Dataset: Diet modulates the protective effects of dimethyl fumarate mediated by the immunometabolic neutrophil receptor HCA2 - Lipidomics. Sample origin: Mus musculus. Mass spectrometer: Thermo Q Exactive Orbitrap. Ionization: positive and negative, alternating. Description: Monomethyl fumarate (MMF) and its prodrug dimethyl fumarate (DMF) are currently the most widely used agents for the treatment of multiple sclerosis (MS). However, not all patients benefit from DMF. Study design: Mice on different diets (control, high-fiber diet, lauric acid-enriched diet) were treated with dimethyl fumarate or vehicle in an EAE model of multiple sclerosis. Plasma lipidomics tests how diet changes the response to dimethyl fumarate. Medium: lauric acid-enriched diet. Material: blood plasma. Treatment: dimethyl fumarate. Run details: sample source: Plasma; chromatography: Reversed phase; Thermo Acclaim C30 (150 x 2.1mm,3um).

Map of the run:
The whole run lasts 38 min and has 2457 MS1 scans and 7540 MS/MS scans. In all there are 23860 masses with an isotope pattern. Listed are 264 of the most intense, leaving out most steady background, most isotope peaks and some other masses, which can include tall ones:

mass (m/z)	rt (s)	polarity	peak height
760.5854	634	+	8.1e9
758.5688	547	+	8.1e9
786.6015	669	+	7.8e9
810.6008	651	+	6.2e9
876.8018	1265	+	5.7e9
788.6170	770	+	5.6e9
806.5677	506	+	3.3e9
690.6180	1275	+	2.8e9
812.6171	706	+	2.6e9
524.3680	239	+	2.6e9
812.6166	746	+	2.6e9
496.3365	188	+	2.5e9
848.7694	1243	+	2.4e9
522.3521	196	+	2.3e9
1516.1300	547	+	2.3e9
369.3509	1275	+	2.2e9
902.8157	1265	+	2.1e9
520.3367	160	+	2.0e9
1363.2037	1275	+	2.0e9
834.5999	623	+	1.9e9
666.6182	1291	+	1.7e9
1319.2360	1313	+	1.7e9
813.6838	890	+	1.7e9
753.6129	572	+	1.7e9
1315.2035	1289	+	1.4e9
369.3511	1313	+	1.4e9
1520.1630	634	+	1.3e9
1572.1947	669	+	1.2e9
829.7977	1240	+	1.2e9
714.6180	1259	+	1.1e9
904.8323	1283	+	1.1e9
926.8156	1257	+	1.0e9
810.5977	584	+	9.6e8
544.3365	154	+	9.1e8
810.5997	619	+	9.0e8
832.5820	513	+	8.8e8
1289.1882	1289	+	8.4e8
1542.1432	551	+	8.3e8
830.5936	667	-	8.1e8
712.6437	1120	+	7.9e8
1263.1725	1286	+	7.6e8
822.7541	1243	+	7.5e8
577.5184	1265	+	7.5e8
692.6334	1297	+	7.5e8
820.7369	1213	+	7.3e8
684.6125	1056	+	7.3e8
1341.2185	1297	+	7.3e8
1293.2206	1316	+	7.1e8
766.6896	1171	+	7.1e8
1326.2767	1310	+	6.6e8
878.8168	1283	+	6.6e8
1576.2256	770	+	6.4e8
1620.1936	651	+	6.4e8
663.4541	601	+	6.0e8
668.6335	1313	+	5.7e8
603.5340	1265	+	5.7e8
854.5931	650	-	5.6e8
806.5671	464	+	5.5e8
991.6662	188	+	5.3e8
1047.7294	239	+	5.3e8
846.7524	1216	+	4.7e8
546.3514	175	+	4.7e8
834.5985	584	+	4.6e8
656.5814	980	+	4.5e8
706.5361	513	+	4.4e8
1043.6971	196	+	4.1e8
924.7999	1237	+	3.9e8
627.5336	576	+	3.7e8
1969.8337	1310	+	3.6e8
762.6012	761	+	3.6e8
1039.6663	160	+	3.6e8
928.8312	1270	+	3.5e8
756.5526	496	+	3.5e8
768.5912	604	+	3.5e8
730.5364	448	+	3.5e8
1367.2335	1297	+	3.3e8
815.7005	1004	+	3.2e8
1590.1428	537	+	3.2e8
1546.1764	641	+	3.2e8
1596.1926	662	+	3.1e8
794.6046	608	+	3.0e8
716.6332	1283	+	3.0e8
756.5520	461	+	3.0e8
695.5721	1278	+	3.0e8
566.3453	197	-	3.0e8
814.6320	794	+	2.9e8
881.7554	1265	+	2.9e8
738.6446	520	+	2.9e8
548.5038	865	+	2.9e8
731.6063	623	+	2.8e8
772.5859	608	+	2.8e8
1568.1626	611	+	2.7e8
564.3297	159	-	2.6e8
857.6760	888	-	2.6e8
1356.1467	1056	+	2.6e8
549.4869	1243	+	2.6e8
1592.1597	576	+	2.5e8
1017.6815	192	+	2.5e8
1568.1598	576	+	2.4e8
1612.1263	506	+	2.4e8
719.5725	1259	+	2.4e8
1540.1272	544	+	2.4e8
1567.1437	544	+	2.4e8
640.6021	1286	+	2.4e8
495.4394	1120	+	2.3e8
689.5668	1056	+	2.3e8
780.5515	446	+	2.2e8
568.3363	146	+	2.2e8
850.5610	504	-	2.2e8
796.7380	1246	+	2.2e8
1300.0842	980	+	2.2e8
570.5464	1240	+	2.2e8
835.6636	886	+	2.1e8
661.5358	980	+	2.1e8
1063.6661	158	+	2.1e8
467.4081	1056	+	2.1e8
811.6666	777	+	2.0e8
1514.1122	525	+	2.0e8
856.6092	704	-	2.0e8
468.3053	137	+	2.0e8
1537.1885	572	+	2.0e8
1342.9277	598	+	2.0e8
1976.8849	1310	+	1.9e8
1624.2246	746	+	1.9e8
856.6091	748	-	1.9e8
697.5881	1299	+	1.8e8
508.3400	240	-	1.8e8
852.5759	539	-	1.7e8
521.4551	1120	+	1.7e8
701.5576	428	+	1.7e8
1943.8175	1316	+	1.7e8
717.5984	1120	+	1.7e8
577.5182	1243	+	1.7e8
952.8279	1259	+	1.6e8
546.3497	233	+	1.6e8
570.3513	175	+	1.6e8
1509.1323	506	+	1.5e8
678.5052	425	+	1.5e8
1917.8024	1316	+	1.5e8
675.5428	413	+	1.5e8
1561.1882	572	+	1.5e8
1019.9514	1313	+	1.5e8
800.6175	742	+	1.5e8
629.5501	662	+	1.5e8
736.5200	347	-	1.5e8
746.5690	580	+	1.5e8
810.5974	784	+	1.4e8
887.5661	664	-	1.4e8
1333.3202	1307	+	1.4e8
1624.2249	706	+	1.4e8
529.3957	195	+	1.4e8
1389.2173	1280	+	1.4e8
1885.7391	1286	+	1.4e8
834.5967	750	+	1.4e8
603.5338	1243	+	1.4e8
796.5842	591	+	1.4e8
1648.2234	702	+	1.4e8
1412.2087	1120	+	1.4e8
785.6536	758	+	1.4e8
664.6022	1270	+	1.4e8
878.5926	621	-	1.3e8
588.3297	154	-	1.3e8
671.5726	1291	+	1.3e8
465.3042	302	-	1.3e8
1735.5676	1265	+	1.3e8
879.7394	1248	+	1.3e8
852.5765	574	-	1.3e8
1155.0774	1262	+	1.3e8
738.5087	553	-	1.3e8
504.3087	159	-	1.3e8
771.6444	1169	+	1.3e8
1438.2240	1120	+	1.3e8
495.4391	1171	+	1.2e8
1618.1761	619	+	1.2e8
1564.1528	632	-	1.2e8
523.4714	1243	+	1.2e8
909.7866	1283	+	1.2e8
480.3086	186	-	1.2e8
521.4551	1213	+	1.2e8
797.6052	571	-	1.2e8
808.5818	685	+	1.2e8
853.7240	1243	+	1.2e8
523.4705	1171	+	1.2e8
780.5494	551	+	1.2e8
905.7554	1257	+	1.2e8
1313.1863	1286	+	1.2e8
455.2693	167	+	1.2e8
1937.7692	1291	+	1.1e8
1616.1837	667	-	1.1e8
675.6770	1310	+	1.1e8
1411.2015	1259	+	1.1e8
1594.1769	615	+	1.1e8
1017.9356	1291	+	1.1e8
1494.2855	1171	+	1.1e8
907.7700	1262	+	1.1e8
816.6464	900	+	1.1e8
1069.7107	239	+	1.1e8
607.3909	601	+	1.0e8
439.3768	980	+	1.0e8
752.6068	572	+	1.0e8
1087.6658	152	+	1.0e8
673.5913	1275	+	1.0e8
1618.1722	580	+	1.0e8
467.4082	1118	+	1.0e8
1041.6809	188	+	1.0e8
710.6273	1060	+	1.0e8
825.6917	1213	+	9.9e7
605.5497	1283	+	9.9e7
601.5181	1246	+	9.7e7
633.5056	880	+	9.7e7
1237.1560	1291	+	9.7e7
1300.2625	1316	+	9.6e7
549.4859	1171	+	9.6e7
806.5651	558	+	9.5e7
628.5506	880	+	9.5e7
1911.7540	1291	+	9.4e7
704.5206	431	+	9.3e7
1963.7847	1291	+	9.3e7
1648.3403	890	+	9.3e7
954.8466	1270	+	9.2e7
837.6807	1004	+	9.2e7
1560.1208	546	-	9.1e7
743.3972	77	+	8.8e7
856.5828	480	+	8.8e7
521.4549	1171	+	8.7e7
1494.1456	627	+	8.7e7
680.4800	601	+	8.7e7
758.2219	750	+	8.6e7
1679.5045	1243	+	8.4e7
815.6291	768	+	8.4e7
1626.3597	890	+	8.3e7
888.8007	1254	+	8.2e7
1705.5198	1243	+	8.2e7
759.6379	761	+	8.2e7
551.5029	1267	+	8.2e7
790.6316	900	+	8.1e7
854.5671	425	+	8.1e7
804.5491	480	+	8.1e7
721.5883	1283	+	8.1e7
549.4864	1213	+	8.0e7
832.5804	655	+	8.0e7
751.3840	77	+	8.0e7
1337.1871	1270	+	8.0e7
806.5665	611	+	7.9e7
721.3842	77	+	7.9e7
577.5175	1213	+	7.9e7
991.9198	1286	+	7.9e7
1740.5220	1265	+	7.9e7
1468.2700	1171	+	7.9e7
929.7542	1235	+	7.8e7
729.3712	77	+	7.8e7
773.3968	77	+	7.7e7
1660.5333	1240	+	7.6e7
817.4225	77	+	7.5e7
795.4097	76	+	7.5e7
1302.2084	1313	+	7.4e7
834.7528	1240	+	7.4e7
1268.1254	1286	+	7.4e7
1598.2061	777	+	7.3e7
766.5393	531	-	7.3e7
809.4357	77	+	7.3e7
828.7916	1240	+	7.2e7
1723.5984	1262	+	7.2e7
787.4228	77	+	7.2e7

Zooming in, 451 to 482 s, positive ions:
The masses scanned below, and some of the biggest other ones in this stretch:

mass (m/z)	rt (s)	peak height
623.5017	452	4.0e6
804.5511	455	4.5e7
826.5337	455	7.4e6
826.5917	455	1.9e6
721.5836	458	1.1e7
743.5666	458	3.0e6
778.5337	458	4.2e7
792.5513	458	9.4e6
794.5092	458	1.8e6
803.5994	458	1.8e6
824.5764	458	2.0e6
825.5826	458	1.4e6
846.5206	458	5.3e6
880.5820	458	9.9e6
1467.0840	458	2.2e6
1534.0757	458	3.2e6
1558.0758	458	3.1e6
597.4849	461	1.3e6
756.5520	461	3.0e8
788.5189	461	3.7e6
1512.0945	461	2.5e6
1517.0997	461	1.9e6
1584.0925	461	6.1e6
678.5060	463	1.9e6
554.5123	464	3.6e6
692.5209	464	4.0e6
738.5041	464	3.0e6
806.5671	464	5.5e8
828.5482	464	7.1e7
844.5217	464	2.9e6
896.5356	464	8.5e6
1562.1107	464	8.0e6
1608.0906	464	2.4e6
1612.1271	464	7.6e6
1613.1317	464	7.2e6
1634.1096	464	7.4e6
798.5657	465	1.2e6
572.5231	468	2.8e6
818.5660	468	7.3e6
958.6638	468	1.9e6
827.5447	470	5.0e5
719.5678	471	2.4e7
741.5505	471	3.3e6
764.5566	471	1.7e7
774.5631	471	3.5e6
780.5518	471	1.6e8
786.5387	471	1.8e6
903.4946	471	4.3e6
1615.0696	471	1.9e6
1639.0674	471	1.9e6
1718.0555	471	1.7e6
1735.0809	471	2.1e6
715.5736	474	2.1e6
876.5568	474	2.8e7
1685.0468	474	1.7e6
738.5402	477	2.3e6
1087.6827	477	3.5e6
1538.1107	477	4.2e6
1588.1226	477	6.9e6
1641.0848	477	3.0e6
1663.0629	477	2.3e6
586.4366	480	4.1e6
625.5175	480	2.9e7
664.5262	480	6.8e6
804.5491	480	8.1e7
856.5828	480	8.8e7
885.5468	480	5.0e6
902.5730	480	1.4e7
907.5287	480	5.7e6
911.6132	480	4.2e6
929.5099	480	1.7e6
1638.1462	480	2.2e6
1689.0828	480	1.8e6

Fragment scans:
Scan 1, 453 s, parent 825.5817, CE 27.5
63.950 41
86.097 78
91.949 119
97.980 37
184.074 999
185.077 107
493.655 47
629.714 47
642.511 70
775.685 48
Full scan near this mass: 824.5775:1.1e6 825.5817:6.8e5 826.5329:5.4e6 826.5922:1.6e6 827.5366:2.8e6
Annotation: Probably PC 38:5;O, C46H82NO9P, as [M+H]+. What was isolated is the M+1 isotope of that ion.

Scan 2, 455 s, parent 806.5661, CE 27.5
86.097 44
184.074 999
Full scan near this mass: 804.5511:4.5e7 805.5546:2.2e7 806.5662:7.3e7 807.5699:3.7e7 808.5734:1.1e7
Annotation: [M+H]+ of PC 38:6, C46H80NO8P.
Peak assignments:
  184.074: C5H15NO4P+
  86.097: C5H12N+

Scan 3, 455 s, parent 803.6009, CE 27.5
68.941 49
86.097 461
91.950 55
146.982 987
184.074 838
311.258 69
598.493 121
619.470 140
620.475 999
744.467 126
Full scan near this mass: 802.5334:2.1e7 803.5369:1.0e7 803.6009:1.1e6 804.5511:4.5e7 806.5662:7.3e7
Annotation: Ion formula probably C47H84N2O6P+. The spectrum may be mixed.

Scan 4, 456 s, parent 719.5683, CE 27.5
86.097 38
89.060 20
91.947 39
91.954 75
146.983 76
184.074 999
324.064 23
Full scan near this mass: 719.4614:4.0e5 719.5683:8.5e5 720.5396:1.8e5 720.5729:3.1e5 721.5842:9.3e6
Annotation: Likely formula C39H76NO7P ([M+NH4]+, ion C39H80N2O7P+).
Peak assignments:
  184.074: C5H15NO4P+

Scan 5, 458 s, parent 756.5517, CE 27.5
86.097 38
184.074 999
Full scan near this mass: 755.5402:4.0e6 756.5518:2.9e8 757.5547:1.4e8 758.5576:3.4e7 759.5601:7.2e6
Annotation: Likely formula C42H78NO8P ([M+H]+, ion C42H79NO8P+). Likely class: Glycerophospholipids.
Peak assignments:
  184.074: C5H15NO4P+

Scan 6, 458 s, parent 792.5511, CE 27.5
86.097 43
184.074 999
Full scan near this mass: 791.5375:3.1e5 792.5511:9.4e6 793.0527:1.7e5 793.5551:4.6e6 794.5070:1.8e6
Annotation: Ion formula probably C45H79NO8P+.
Peak assignments:
  184.074: C5H15NO4P+
  86.097: C5H12N+

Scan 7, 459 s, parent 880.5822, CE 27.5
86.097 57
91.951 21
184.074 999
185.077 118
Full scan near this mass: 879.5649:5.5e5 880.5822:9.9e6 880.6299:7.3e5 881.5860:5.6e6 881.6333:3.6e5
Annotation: [M+H]+ of PC 44:11, C52H82NO8P (rule-based lipid annotation).
Peak assignments:
  184.074: C5H15NO4P+
  86.097: C5H12N+

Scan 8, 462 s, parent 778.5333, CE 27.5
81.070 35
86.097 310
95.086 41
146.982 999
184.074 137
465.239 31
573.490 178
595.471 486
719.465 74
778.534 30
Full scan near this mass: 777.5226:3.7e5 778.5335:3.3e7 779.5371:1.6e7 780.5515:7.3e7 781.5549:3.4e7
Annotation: Comes out with scan 5, and together they fit one molecule, C42H78NO8P, as [M+H]+ there and [M+Na]+ here. The ion is then C42H78NNaO8P+.
Peak assignments:
  778.534: precursor
  719.465: C39H69NaO8P+
  146.982: C2H5NaO4P+
  95.086: C7H11+
  86.097: C5H12N+

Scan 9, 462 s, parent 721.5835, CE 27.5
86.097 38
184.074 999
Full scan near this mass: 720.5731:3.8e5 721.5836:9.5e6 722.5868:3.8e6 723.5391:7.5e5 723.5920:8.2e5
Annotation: Probably SM 34:0;O3, C39H81N2O7P, as [M+H]+. This scan alone may not settle the call.
Peak assignments:
  184.074: C5H15NO4P+

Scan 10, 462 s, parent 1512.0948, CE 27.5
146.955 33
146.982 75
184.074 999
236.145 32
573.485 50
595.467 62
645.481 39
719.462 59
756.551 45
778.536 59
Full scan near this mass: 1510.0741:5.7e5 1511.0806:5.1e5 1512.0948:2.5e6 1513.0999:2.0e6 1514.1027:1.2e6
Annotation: Appears at about the same time as scan 5, and together they fit one molecule, C42H78NO8P, as [M+H]+ there and [2M+H]+ here. Probably PC 34:3, C42H78NO8P, as [2M+H]+. This ion alone may not settle the call.
Peak assignments:
  184.074: C5H15NO4P+

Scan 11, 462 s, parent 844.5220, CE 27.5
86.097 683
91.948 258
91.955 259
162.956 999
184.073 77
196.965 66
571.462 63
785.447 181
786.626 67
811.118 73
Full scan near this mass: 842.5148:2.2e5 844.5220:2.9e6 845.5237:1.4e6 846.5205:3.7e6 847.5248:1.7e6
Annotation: Elutes with scan 2, and together they fit one molecule, C46H80NO8P, as [M+H]+ there and [M+K]+ here. Tentatively the lipid PC 38:6 (C46H80NO8P, [M+K]+). This ion alone may not settle the call.
Peak assignments:
  785.447: C43H71KO8P+
  162.956: C2H5KO4P+
  86.097: C5H12N+

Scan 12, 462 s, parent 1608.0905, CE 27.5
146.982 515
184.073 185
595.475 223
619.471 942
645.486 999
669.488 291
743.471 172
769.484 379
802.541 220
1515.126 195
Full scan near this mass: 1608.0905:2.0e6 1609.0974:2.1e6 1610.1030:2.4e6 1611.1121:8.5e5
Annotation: Ion formula probably C92H157N2O16P2+. This ion alone may not settle the call. Much of the strong signal is not assigned to this ion.

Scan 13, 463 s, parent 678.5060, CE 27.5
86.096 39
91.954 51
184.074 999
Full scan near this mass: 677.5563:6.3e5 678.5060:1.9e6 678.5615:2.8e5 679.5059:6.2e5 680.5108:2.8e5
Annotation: Lipid: PC 28:0 (C36H72NO8P, [M+H]+). Only the total of carbons and double bonds is known.
Peak assignments:
  184.074: C5H15NO4P+

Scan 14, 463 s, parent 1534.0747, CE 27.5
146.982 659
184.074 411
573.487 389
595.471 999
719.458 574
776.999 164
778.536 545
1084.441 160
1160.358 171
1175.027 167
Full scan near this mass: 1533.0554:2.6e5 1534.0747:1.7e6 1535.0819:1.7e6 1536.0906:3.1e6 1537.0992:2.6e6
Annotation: Elutes with scan 10, and together they fit one molecule, C42H78NO8P, as [2M+H]+ there and [2M+Na]+ here. The ion is then C84H156N2NaO16P2+.

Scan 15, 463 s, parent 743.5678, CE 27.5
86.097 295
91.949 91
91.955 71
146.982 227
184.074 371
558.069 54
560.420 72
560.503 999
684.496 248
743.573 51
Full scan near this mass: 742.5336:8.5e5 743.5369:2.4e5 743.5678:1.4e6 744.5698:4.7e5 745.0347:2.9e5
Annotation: Appears at about the same time as scan 9, and together they fit one molecule, C39H81N2O7P, as [M+H]+ there and [M+Na]+ here. [M+Na]+ of SM 34:0;O3, C39H81N2O7P.
Peak assignments:
  743.573: precursor
  684.496: C36H72NNaO7P+
  86.097: C5H12N+

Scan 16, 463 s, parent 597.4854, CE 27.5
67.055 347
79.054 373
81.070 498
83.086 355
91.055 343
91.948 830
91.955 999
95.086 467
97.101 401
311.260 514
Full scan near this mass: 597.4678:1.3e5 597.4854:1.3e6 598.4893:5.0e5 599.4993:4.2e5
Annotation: Low-mass fragments fit 97.101 C7H13+, 95.086 C7H11+, 91.055 C7H7+, 83.086 C6H11+, 81.070 C6H9+, 79.054 C6H7+, 67.055 C5H7+. Often a marker: 91.055 (benzyl or tropylium); isomers are possible.

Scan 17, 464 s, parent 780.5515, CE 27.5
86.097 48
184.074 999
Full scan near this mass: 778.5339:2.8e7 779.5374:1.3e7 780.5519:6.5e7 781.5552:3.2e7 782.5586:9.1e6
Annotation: Lipid: PC 36:5 (C44H78NO8P, [M+H]+).
Peak assignments:
  184.074: C5H15NO4P+
  86.097: C5H12N+

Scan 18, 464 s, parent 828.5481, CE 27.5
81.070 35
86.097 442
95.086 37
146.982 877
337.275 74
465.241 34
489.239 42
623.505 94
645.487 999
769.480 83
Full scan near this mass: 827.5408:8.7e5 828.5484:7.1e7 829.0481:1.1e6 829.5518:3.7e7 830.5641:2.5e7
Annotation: Elutes with scan 2, and together they fit one molecule, C46H80NO8P, as [M+H]+ there and [M+Na]+ here. That would make the ion C46H80NNaO8P+.
Peak assignments:
  769.480: C43H71NaO8P+
  146.982: C2H5NaO4P+
  86.097: C5H12N+

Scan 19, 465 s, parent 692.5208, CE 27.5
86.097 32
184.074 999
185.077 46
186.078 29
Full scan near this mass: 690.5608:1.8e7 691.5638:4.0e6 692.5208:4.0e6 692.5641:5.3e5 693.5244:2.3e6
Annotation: phosphatidylcholine; PC 29:0; C37H74NO8P; [M+H]+. Sum composition; the individual chains are not resolved.
Peak assignments:
  184.074: C5H15NO4P+

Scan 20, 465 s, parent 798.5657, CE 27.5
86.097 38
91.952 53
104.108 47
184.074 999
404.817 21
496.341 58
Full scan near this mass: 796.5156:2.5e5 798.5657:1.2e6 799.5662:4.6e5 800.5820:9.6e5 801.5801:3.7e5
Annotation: Likely formula C44H80NO9P ([M+H]+, ion C44H81NO9P+). Likely class: Glycerophospholipids.
Peak assignments:
  496.341: C24H51NO7P+
  184.074: C5H15NO4P+
  104.108: C5H14NO+

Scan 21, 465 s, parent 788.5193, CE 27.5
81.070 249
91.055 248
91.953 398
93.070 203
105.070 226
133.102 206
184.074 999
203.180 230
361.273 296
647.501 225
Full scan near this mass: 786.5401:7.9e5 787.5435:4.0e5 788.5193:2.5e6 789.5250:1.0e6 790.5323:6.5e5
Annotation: Ion formula probably C45H75NO8P+. Likely class: Glycerophospholipids.
Peak assignments:
  361.273: C23H37O3+
  203.180: C15H23+
  184.074: C5H15NO4P+
  133.102: C10H13+
  105.070: C8H9+
  93.070: C7H9+
  91.055: C7H7+
  81.070: C6H9+

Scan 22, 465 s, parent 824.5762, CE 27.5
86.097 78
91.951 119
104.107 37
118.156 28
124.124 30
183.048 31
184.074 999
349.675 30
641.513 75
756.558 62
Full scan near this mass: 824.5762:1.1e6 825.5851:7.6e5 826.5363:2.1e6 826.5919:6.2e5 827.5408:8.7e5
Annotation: Probably PC 38:5;O, C46H82NO9P, as [M+H]+. This scan alone may not settle the call.
Peak assignments:
  756.558: C42H79NO8P+
  184.074: C5H15NO4P+
  86.097: C5H12N+

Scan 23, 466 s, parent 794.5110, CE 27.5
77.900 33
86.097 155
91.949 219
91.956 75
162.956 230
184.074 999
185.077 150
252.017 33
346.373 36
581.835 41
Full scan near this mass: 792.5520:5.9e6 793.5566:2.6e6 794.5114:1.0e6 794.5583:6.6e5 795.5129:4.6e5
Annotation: Comes out with scan 10, and the two masses fit one molecule, C42H78NO8P, as [2M+H]+ there and [M+K]+ here. Probably PC 34:3, C42H78NO8P, as [M+K]+. This ion alone may not settle the call.
Peak assignments:
  162.956: C2H5KO4P+
  86.097: C5H12N+

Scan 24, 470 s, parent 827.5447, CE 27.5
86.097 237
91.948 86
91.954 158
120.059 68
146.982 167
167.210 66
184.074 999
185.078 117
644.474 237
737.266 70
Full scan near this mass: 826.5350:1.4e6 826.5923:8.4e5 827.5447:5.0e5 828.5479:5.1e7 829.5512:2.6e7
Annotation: Ion formula probably C46H78NNaO8P+. What was isolated is the M+1 isotope of that ion.

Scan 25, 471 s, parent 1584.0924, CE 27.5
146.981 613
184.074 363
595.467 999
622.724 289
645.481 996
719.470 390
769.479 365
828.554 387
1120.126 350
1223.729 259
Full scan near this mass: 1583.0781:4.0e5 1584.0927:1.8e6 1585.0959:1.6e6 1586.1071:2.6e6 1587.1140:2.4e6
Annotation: Ion formula probably C90H157N2O16P2+. This ion alone may not settle the call. Much of the strong signal is not assigned to this ion.

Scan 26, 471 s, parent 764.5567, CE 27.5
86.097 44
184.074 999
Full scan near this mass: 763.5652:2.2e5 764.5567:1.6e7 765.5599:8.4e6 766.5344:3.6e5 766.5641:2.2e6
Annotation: Likely formula C44H78NO7P ([M+H]+, ion C44H79NO7P+).
Peak assignments:
  184.074: C5H15NO4P+
  86.097: C5H12N+

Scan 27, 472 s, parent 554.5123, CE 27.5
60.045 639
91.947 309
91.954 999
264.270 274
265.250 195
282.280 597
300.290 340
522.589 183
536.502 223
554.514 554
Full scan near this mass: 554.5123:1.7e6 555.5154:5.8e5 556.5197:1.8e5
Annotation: Ion formula probably C34H68NO4+.

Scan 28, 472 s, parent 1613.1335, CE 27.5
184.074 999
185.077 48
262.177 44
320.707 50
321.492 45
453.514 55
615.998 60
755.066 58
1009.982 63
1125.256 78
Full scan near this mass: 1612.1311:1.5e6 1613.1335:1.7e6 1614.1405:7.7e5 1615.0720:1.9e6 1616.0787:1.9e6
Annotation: Probably PC 36:4;O, C44H80NO9P, as [2M+NH4]+. This ion alone may not settle the call.
Peak assignments:
  1125.256: C77H158N3+
  453.514: C30H65N2+
  262.177: C11H24N3O4+

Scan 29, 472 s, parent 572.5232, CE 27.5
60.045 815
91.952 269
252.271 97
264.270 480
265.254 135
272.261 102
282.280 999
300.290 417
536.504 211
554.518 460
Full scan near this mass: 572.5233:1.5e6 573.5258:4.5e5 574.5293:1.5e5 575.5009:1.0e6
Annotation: Likely formula C34H69NO5 ([M+H]+, ion C34H70NO5+). Likely class: Sphingolipids.
Peak assignments:
  554.518: C34H68NO4+
  536.504: C34H66NO3+
  300.290: C18H38NO2+
  282.280: C18H36NO+
  272.261: C16H34NO2+
  265.254: C18H33O+
  264.270: C18H34N+
  252.271: C17H34N+
  60.045: C2H6NO+

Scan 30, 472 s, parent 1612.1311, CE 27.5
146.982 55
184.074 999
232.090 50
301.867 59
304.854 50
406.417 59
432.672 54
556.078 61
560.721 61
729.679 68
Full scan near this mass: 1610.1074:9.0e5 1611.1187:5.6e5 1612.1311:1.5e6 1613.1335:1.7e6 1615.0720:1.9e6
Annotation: This mass peaks at the same time as that of scan 2, and together they fit one molecule, C46H80NO8P, as [M+H]+ there and [2M+H]+ here. Probably PC 38:6, C46H80NO8P, as [2M+H]+. This ion alone may not settle the call.
Peak assignments:
  184.074: C5H15NO4P+

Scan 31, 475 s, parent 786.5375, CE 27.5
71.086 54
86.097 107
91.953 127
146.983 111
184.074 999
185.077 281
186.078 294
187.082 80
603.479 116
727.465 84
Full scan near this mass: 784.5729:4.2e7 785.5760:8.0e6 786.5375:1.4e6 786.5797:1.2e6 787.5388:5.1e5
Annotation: Comes out with scan 26, and together they fit one molecule, C44H78NO7P, as [M+H]+ there and [M+Na]+ here. The ion is then C44H78NNaO7P+.
Peak assignments:
  727.465: C41H69NaO7P+
  146.983: C2H5NaO4P+
  86.097: C5H12N+
  71.086: C5H11+

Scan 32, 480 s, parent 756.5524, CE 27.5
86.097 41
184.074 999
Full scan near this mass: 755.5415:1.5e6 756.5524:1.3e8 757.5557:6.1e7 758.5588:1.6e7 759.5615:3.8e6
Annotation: This mass peaks at the same time as that of scan 10, and together they fit one molecule, C42H78NO8P, as [2M+H]+ there and [M+H]+ here. Fragments are those of a phosphatidylcholine. Mass fits PC 34:3, C42H78NO8P, as [M+H]+.
Peak assignments:
  184.074: C5H15NO4P+
  86.097: C5H12N+

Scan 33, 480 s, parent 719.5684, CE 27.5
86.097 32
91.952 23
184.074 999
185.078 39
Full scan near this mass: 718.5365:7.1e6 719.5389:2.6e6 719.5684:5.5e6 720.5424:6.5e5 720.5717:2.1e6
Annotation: Likely formula C39H79N2O7P ([M+H]+, ion C39H80N2O7P+).
Peak assignments:
  184.074: C5H15NO4P+

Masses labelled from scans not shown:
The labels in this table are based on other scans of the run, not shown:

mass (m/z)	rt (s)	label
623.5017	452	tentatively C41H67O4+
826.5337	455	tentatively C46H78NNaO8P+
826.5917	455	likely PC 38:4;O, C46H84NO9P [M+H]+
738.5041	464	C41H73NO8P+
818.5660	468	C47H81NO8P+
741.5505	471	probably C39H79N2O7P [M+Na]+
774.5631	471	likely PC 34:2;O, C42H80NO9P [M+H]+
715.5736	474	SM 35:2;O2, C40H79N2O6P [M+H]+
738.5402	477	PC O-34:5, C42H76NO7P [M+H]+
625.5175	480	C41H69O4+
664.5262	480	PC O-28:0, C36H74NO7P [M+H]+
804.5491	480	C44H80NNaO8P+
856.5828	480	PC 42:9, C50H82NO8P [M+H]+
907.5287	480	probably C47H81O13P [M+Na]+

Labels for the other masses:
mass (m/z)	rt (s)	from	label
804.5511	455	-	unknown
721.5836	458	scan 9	likely SM 34:0;O3, C39H81N2O7P [M+H]+
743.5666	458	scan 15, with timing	probably [M+Na]+ of the molecule that gives 721.5836 (likely SM 34:0;O3)
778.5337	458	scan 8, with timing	probably [M+Na]+ of the molecule that gives 756.5520 (PC 34:3)
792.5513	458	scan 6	tentatively C45H79NO8P+
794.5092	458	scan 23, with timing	probably [M+K]+ of the molecule that gives 756.5520 (PC 34:3)
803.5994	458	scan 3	tentatively C47H84N2O6P+ (the spectrum may be mixed)
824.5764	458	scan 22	likely PC 38:5;O, C46H82NO9P [M+H]+
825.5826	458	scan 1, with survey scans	probably an isotope peak of 824.5764
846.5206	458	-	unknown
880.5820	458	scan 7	PC 44:11, C52H82NO8P [M+H]+
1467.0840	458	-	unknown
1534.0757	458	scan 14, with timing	probably [2M+Na]+ of the molecule that gives 756.5520 (PC 34:3)
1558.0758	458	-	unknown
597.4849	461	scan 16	unknown
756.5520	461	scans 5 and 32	PC 34:3, C42H78NO8P [M+H]+
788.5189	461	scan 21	tentatively C45H75NO8P+
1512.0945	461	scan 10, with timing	probably [2M+H]+ of the molecule that gives 756.5520 (PC 34:3)
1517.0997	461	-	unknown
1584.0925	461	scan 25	tentatively C90H157N2O16P2+ (the spectrum may be mixed)
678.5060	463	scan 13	PC 28:0, C36H72NO8P [M+H]+
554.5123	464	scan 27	tentatively C34H68NO4+
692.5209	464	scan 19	PC 29:0, C37H74NO8P [M+H]+
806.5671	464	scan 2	PC 38:6, C46H80NO8P [M+H]+
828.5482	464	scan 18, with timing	probably [M+Na]+ of the molecule that gives 806.5671 (PC 38:6)
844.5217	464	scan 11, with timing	probably [M+K]+ of the molecule that gives 806.5671 (PC 38:6)
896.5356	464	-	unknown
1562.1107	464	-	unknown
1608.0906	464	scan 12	tentatively C92H157N2O16P2+ (the spectrum may be mixed)
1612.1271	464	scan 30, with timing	probably [2M+H]+ of the molecule that gives 806.5671 (PC 38:6)
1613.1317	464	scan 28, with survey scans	probably an isotope peak of 1612.1271, and not the ion that its scan alone suggests
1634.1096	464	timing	probably [2M+Na]+ of the molecule that gives 806.5671 (PC 38:6)
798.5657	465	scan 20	probably C44H80NO9P [M+H]+
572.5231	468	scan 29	probably C34H69NO5 [M+H]+
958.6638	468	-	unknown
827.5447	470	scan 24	perhaps an isotope peak of C46H78NNaO8P+
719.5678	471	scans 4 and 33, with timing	probably [M+H]+ of the molecule that gives 741.5505 (C39H79N2O7P)
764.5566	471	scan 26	probably C44H78NO7P [M+H]+
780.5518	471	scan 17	PC 36:5, C44H78NO8P [M+H]+
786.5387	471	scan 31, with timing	probably [M+Na]+ of the molecule that gives 764.5566 (C44H78NO7P)
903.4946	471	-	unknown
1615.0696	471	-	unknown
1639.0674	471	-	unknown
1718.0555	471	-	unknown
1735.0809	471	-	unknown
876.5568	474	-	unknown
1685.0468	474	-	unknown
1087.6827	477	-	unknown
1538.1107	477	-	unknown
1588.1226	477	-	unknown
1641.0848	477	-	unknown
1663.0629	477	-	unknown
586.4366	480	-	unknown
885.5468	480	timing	probably [M+H]+ of the molecule that gives 907.5287 (C47H81O13P)
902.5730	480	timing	probably [M+NH4]+ of the molecule that gives 907.5287 (C47H81O13P)
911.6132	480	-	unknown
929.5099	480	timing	probably [M+2Na-H]+ of the molecule that gives 907.5287 (C47H81O13P)
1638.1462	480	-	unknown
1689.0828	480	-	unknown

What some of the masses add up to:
- At 458 s, 2 masses probably come from one molecule, likely SM 34:0;O3 (C39H81N2O7P): 721.5836 [M+H]+ and 743.5666 [M+Na]+.
- At 461 s, 5 masses probably come from one molecule, PC 34:3 (C42H78NO8P): 756.5520 [M+H]+, 778.5337 [M+Na]+, 794.5092 [M+K]+, 1512.0945 [2M+H]+ and 1534.0757 [2M+Na]+.
- At 464 s, 5 masses probably come from one molecule, PC 38:6 (C46H80NO8P): 806.5671 [M+H]+, 828.5482 [M+Na]+, 844.5217 [M+K]+, 1612.1271 [2M+H]+ and 1634.1096 [2M+Na]+.
- At 471 s, 2 masses probably come from one molecule, C44H78NO7P: 764.5566 [M+H]+ and 786.5387 [M+Na]+.
- At 471 s, 2 masses probably come from one molecule, C39H79N2O7P: 741.5505 [M+Na]+ and 719.5678 [M+H]+.
- At 480 s, 4 masses probably come from one molecule, C47H81O13P: 907.5287 [M+Na]+, 885.5468 [M+H]+, 902.5730 [M+NH4]+ and 929.5099 [M+2Na-H]+.